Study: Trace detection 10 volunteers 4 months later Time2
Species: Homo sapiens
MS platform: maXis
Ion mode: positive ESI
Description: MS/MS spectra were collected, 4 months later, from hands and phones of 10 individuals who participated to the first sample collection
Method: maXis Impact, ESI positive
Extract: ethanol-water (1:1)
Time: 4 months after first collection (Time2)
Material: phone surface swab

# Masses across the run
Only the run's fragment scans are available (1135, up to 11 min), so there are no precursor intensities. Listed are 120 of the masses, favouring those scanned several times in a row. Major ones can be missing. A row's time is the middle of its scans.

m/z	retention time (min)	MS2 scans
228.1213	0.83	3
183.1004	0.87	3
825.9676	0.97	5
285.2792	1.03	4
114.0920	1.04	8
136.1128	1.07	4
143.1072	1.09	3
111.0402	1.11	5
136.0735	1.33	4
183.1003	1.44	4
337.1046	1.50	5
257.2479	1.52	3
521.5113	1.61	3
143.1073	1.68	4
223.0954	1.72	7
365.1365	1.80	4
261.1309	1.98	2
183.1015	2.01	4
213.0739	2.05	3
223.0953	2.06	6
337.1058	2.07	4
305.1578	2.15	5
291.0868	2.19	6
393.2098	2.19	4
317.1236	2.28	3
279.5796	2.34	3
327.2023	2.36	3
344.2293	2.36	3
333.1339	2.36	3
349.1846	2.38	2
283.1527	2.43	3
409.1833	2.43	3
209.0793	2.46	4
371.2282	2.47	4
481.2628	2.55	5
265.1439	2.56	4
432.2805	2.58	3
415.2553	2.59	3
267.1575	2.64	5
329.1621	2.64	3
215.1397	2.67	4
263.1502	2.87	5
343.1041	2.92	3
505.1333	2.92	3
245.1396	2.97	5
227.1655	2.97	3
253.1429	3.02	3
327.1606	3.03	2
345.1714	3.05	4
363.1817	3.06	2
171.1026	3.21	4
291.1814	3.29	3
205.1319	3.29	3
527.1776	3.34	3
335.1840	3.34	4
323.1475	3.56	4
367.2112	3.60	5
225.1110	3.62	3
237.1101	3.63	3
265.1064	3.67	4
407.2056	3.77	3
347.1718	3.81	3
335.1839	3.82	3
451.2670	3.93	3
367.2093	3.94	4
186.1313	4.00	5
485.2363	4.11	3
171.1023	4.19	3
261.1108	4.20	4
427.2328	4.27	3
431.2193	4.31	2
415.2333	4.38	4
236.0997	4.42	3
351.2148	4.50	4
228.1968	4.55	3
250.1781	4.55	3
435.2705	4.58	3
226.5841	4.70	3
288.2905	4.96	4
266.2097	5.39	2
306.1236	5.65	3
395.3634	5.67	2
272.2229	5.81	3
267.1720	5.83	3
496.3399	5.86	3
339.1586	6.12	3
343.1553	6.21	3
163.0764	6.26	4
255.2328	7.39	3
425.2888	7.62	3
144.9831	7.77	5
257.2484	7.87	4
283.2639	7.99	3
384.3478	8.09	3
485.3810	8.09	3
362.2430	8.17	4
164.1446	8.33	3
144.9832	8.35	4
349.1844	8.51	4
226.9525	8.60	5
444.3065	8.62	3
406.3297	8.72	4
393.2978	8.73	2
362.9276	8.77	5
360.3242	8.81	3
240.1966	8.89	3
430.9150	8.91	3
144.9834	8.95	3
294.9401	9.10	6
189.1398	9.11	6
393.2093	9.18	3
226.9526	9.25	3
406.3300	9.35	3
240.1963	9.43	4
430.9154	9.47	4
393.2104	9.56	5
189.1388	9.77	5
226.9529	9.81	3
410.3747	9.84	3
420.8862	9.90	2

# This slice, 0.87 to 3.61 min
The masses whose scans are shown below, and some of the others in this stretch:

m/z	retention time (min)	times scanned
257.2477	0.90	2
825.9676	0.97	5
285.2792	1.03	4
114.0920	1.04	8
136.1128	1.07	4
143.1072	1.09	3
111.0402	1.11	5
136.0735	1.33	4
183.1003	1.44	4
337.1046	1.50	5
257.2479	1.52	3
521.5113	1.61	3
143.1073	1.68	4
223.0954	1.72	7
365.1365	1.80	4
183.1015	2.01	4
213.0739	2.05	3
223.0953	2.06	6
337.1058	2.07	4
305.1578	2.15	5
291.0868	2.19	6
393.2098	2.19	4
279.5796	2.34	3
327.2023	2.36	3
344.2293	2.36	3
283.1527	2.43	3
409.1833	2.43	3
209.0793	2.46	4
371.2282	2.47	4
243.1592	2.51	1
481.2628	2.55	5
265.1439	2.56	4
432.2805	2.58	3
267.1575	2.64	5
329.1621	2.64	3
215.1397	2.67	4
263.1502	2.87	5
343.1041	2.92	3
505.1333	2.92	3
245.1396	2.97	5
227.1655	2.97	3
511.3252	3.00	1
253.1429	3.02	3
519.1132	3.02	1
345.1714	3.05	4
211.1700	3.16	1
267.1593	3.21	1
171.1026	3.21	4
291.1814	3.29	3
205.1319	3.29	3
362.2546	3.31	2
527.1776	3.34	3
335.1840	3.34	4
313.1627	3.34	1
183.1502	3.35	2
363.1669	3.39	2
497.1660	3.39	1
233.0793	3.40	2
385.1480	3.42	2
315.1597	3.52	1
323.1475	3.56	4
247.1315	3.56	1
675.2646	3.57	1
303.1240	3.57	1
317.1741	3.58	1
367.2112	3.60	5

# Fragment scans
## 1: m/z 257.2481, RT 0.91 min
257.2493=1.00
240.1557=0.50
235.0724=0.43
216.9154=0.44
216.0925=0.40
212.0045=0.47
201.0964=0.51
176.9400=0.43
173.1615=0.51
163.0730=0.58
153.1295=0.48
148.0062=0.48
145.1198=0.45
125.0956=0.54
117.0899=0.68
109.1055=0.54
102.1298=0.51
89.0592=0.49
Tentative composition C16H33O2+. Much of the strong signal is not assigned to this ion.

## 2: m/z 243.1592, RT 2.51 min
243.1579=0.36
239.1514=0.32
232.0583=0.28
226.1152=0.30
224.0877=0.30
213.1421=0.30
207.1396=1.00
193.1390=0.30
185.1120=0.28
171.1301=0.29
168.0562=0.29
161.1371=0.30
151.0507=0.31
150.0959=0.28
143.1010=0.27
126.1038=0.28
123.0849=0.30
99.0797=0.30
Tentative composition C13H23O4+. Much of the strong signal is not assigned to this ion.

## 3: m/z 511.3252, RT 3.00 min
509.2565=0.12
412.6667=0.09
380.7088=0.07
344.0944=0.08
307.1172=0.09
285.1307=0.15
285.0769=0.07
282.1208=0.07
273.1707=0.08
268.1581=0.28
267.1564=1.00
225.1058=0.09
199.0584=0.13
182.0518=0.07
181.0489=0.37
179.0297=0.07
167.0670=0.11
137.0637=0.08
Composition C26H48NaO8+; not identified further. This scan alone may not settle the call.
Peak assignments:
- m/z 273.1707 C14H25O5+
- m/z 179.0297 C7H8NaO4+
- m/z 167.0670 C7H12NaO3+

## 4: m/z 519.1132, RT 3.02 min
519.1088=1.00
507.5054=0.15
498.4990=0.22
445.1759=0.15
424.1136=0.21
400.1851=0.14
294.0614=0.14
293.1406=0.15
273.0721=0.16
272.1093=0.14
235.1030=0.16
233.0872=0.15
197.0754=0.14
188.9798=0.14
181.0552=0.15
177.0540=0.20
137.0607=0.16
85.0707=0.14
Composition C22H24NaO13+; not identified further. Another ion of the same compound would help confirm this.

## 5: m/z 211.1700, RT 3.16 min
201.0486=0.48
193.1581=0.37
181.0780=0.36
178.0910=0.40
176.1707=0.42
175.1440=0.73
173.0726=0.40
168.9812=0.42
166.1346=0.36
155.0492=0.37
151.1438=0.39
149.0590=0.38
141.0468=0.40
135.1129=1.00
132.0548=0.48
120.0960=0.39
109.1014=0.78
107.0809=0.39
Tentative composition C13H23O2+. May be an in-source fragment. Much of the strong signal is not assigned to this ion.

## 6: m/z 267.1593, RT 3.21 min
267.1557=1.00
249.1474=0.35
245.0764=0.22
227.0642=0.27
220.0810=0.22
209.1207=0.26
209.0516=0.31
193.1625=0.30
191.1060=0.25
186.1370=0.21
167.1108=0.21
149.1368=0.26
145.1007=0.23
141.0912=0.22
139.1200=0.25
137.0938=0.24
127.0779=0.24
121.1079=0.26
Tentative composition C15H23O4+. Much of the strong signal is not assigned to this ion.

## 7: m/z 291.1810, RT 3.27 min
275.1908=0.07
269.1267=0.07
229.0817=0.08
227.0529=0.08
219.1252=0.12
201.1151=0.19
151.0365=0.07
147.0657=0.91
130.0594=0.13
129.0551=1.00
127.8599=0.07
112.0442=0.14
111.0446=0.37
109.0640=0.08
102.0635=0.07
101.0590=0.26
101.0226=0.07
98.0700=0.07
Likely formula C14H26O6 ([M+H]+, ion C14H27O6+).
Peak assignments:
- m/z 147.0657 C6H11O4+
- m/z 129.0551 C6H9O3+
- m/z 111.0446 C6H7O2+
- m/z 109.0640 C7H9O+
- m/z 101.0590 C5H9O2+
- m/z 101.0226 C4H5O3+

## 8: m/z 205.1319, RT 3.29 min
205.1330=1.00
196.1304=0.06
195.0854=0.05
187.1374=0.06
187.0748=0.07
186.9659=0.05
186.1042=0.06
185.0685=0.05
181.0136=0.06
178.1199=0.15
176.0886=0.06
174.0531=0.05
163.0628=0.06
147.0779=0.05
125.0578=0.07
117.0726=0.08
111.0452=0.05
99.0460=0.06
Tentative composition C10H18N2NaO+. Another ion of the same compound would help confirm this.

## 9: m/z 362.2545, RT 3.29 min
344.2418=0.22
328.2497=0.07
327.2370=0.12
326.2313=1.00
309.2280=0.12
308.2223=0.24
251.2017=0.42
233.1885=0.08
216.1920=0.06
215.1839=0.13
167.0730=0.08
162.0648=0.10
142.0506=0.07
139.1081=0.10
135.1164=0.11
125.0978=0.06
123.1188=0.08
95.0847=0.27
Tentative composition C18H36NO6+.
Chance of each structure for C18H35NO6 [M+H]+:
- 5% Broussonetine E, O=C(CCCO)CCCCCCCCC(O)C1NC(CO)C(O)C1O
- 5% Broussonetine F, O=C(CCCCO)CCCCCCCC(O)C1NC(CO)C(O)C1O
- 90% not listed
Peak assignments:
- m/z 344.2418 C18H34NO5+
- m/z 326.2313 C18H32NO4+
- m/z 308.2223 C18H30NO3+
- m/z 251.2017 C16H27O2+
- m/z 233.1885 C16H25O+
- m/z 142.0506 C6H8NO3+
- m/z 135.1164 C10H15+
- m/z 125.0978 C8H13O+
- m/z 95.0847 C7H11+

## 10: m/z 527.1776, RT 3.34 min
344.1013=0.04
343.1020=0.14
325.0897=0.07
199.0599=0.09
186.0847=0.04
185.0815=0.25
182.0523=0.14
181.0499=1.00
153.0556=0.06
Tentatively COc1cc(C(=O)OCC2OC(Oc3cc(OC)c(OC)c(OC)c3)C(O)C(O)C2O)cc(OC)c1O or a related isomer (C24H30O13, [M+H]+). Class: Tannins.
Chance of each structure for C24H30O13 [M+H]+:
- 12% COc1cc(C(=O)OCC2OC(Oc3cc(OC)c(OC)c(OC)c3)C(O)C(O)C2O)cc(OC)c1O
- 4% COc1cc(OC)c(OC2OC(COC(=O)c3cc(OC)c(O)c(OC)c3)C(O)C(O)C2O)c(OC)c1 (in silico)
- 84% not listed
Peak assignments:
- m/z 343.1020 C15H19O9+
- m/z 325.0897 C15H17O8+
- m/z 199.0599 C9H11O5+
- m/z 185.0815 C9H13O4+
- m/z 181.0499 C9H9O4+
- m/z 153.0556 C8H9O3+

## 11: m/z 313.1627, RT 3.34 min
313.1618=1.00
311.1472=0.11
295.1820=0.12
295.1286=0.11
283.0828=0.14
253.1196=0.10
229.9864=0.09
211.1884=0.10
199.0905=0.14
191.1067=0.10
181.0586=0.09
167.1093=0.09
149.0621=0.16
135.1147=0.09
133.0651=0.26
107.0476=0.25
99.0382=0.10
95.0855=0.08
Comes out with scan 7, and together they fit one molecule, C14H26O6, as [M+H]+ there and [M+Na]+ here. The ion is then C14H26NaO6+.

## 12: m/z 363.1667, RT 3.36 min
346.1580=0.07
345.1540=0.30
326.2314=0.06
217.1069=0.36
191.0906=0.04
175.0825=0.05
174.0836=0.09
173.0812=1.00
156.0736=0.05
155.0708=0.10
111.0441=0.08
[M+H]+ of C16H26O9; best candidate, uncertain: O=C(O)CCCCC(=O)OCCOCCOC(=O)CCCCC(=O)O. Class: Carboxylic acids and derivatives.
Chance of each structure for C16H26O9 [M+H]+:
- 53% O=C(O)CCCCC(=O)OCCOCCOC(=O)CCCCC(=O)O
- 47% not listed
Peak assignments:
- m/z 345.1540 C16H25O8+
- m/z 217.1069 C10H17O5+
- m/z 191.0906 C8H15O5+
- m/z 173.0812 C8H13O4+
- m/z 155.0708 C8H11O3+
- m/z 111.0441 C6H7O2+

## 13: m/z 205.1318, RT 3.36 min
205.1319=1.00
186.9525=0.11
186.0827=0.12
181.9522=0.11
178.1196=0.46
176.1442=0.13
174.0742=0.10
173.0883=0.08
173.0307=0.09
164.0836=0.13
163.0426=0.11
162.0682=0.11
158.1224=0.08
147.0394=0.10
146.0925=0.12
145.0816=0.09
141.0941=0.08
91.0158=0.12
Tentative composition C10H18N2NaO+. Another ion of the same compound would help confirm this.

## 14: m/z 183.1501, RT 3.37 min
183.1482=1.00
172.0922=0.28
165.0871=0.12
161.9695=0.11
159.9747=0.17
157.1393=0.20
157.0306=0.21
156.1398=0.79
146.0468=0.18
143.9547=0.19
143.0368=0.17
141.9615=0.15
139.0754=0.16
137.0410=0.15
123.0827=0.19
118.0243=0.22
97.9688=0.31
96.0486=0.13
Tentative composition C10H19N2O+. This scan alone may not settle the call. Much of the strong signal is not assigned to this ion.

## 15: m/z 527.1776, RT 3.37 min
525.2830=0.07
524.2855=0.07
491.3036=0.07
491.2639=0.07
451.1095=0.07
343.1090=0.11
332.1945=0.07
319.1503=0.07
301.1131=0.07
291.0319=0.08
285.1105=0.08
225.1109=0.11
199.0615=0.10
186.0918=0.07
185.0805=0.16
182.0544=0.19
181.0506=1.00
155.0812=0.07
Tentative composition C24H31O13+.
Chance of each structure for C24H30O13 [M+H]+:
- 13% COc1cc(C(=O)OCC2OC(Oc3cc(OC)c(OC)c(OC)c3)C(O)C(O)C2O)cc(OC)c1O
- 87% not listed
Peak assignments:
- m/z 319.1503 C18H23O5+
- m/z 301.1131 C10H21O10+
- m/z 291.0319 C10H11O10+
- m/z 285.1105 C17H17O4+
- m/z 225.1109 C12H17O4+
- m/z 199.0615 C9H11O5+
- m/z 185.0805 C9H13O4+
- m/z 181.0506 C9H9O4+

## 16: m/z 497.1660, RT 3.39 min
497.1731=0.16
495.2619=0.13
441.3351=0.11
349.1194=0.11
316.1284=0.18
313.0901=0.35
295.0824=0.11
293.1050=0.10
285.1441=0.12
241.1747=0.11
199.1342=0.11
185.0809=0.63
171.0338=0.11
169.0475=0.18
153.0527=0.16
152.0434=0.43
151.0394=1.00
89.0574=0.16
Tentative composition C23H29O12+.
Chance of each structure for C23H28O12 [M+H]+:
- 17% COc1cc(C(=O)OCC2OC(Oc3cc(OC)c(OC)c(OC)c3)C(O)C(O)C2O)ccc1O
- 5% COc1cc(C(=O)C(CO)c2cc(O)cc(OC)c2OC2OC(CO)C(O)C(O)C2O)ccc1O
- 78% not listed
Peak assignments:
- m/z 313.0901 C14H17O8+
- m/z 295.0824 C14H15O7+
- m/z 293.1050 C15H17O6+
- m/z 199.1342 C11H19O3+
- m/z 185.0809 C9H13O4+
- m/z 169.0475 C8H9O4+
- m/z 153.0527 C8H9O3+
- m/z 151.0394 C8H7O3+

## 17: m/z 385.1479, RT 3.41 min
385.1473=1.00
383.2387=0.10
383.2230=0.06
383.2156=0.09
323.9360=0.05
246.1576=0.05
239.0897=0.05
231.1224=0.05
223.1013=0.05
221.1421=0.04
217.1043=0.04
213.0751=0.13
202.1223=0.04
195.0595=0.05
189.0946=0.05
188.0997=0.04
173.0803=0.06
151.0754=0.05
Elutes with scan 12, and together they fit one molecule, C16H26O9, as [M+H]+ there and [M+Na]+ here. So this ion is probably C16H26NaO9+.

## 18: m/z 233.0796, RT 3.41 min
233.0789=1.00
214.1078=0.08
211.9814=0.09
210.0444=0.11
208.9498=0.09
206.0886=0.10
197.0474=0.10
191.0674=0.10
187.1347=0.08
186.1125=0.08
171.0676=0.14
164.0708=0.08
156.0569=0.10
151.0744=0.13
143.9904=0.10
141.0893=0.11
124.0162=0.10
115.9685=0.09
Tentative composition C11H14NaO4+.

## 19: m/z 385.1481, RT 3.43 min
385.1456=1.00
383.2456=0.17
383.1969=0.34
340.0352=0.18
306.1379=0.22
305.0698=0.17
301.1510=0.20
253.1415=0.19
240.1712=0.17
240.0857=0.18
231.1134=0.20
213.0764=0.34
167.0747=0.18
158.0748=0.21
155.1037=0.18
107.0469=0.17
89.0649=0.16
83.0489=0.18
Elutes with scan 12, and together they fit one molecule, C16H26O9, as [M+H]+ there and [M+Na]+ here. So this ion is probably C16H26NaO9+.

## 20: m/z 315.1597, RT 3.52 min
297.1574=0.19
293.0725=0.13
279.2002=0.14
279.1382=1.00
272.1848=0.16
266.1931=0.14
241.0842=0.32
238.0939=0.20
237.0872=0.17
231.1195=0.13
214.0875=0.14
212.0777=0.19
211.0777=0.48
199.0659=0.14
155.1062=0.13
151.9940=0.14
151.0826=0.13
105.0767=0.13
Tentative composition C19H23O4+. Much of the strong signal is not assigned to this ion.

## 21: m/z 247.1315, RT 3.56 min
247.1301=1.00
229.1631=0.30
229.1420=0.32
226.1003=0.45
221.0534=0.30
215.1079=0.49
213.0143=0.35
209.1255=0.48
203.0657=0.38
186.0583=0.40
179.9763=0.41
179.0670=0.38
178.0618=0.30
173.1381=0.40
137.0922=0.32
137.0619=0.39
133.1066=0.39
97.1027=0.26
Tentative composition C15H19O3+. Another ion of the same compound would help confirm this. Much of the strong signal is not assigned to this ion.

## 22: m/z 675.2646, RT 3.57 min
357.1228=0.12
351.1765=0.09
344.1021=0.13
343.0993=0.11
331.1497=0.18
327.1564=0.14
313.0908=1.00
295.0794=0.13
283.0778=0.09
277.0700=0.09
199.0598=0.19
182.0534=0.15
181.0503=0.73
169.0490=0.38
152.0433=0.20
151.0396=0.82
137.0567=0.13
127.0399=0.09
Tentatively COc1cc(CC(CO)C(CO)Cc2ccc(OC3OC(COC(=O)c4ccc(O)c(OC)c4)C(O)C(O)C3O)c(OC)c2)ccc1O or a related isomer (C34H42O14, [M+H]+). Class: Lignan glycosides.
Peak assignments:
- m/z 357.1228 C27H17O+
- m/z 327.1564 C20H23O4+
- m/z 313.0908 C14H17O8+
- m/z 295.0794 C14H15O7+
- m/z 277.0700 C14H13O6+
- m/z 199.0598 C9H11O5+
- m/z 181.0503 C9H9O4+
- m/z 169.0490 C8H9O4+
- m/z 151.0396 C8H7O3+
- m/z 127.0399 C6H7O3+

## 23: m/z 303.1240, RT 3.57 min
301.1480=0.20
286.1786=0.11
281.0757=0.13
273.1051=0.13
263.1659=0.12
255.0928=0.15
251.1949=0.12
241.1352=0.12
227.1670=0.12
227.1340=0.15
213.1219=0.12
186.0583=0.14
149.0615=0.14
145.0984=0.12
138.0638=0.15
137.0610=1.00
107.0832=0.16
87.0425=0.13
Tentative composition C17H19O5+. This scan alone may not settle the call. Much of the strong signal is not assigned to this ion.

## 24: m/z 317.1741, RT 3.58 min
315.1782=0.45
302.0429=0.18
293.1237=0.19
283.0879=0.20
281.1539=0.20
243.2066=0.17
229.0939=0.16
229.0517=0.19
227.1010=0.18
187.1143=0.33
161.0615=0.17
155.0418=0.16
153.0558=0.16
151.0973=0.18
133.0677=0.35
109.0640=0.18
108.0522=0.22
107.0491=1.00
Tentative composition C19H25O4+. Much of the strong signal is not assigned to this ion.

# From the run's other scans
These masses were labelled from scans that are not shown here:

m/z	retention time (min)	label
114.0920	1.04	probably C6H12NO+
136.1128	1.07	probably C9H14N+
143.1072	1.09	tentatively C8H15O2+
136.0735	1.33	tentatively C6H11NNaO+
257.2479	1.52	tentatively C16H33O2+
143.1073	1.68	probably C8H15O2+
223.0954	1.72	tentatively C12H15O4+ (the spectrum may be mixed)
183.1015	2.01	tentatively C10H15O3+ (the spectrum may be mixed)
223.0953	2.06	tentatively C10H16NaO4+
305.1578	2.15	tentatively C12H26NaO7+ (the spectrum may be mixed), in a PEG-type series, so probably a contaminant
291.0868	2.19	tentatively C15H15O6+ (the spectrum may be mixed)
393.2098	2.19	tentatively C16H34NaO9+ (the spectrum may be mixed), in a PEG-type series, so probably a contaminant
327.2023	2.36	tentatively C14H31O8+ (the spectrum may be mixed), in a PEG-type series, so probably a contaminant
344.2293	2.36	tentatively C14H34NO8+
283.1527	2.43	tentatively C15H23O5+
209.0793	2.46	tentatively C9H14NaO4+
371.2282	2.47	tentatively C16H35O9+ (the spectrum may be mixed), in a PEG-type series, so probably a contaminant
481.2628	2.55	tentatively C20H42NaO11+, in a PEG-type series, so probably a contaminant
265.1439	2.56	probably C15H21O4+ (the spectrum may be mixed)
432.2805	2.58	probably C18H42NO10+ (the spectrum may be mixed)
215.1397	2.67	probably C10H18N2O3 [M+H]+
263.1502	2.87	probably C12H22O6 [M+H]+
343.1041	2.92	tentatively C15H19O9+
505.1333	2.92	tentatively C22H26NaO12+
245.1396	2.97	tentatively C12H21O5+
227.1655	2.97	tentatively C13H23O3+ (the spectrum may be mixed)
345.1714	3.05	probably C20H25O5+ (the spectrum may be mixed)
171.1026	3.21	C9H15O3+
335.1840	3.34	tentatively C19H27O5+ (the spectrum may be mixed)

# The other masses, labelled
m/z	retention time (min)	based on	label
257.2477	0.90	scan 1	tentatively C16H33O2+ (the spectrum may be mixed)
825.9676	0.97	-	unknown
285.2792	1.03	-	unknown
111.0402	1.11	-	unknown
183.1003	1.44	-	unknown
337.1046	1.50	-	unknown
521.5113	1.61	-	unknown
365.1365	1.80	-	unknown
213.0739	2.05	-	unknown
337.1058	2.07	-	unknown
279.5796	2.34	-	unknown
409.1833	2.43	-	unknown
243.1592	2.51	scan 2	tentatively C13H23O4+ (the spectrum may be mixed)
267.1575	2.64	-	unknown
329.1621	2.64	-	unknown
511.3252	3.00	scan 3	probably C26H48NaO8+
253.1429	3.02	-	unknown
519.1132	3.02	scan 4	probably C22H24NaO13+
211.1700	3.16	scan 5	tentatively C13H23O2+ (the spectrum may be mixed)
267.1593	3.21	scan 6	tentatively C15H23O4+ (the spectrum may be mixed)
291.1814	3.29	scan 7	probably C14H26O6 [M+H]+
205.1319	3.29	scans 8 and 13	tentatively C10H18N2NaO+
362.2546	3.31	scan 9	tentatively C18H36NO6+
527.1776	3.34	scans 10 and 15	tentatively COc1cc(C(=O)OCC2OC(Oc3cc(OC)c(OC)c(OC)c3)C(O)C(O)C2O)cc(OC)c1O or an isomer, C24H30O13 [M+H]+
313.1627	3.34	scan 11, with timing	probably [M+Na]+ of the molecule that gives 291.1814 (C14H26O6)
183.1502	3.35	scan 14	tentatively C10H19N2O+ (the spectrum may be mixed)
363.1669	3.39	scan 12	tentatively O=C(O)CCCCC(=O)OCCOCCOC(=O)CCCCC(=O)O, C16H26O9 [M+H]+, usually a lab contaminant
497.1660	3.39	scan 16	tentatively C23H29O12+
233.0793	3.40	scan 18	tentatively C11H14NaO4+
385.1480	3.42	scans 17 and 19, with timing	probably [M+Na]+ of the molecule that gives 363.1669 (tentatively O=C(O)CCCCC(=O)OCCOCCOC(=O)CCCCC(=O)O), usually a lab contaminant
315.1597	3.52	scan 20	tentatively C19H23O4+ (the spectrum may be mixed)
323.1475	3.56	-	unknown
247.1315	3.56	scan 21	tentatively C15H19O3+ (the spectrum may be mixed)
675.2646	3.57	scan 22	tentatively COc1cc(CC(CO)C(CO)Cc2ccc(OC3OC(COC(=O)c4ccc(O)c(OC)c4)C(O)C(O)C3O)c(OC)c2)ccc1O or an isomer, C34H42O14 [M+H]+
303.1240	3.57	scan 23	tentatively C17H19O5+ (the spectrum may be mixed)
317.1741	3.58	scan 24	tentatively C19H25O4+ (the spectrum may be mixed)
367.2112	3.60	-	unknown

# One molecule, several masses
- At 3.29 min, 2 masses probably come from one molecule, C14H26O6: 291.1814 [M+H]+ and 313.1627 [M+Na]+.
- At 3.39 min, 2 masses probably come from one molecule, tentatively O=C(O)CCCCC(=O)OCCOCCOC(=O)CCCCC(=O)O (C16H26O9), usually a lab contaminant: 363.1669 [M+H]+ and 385.1480 [M+Na]+.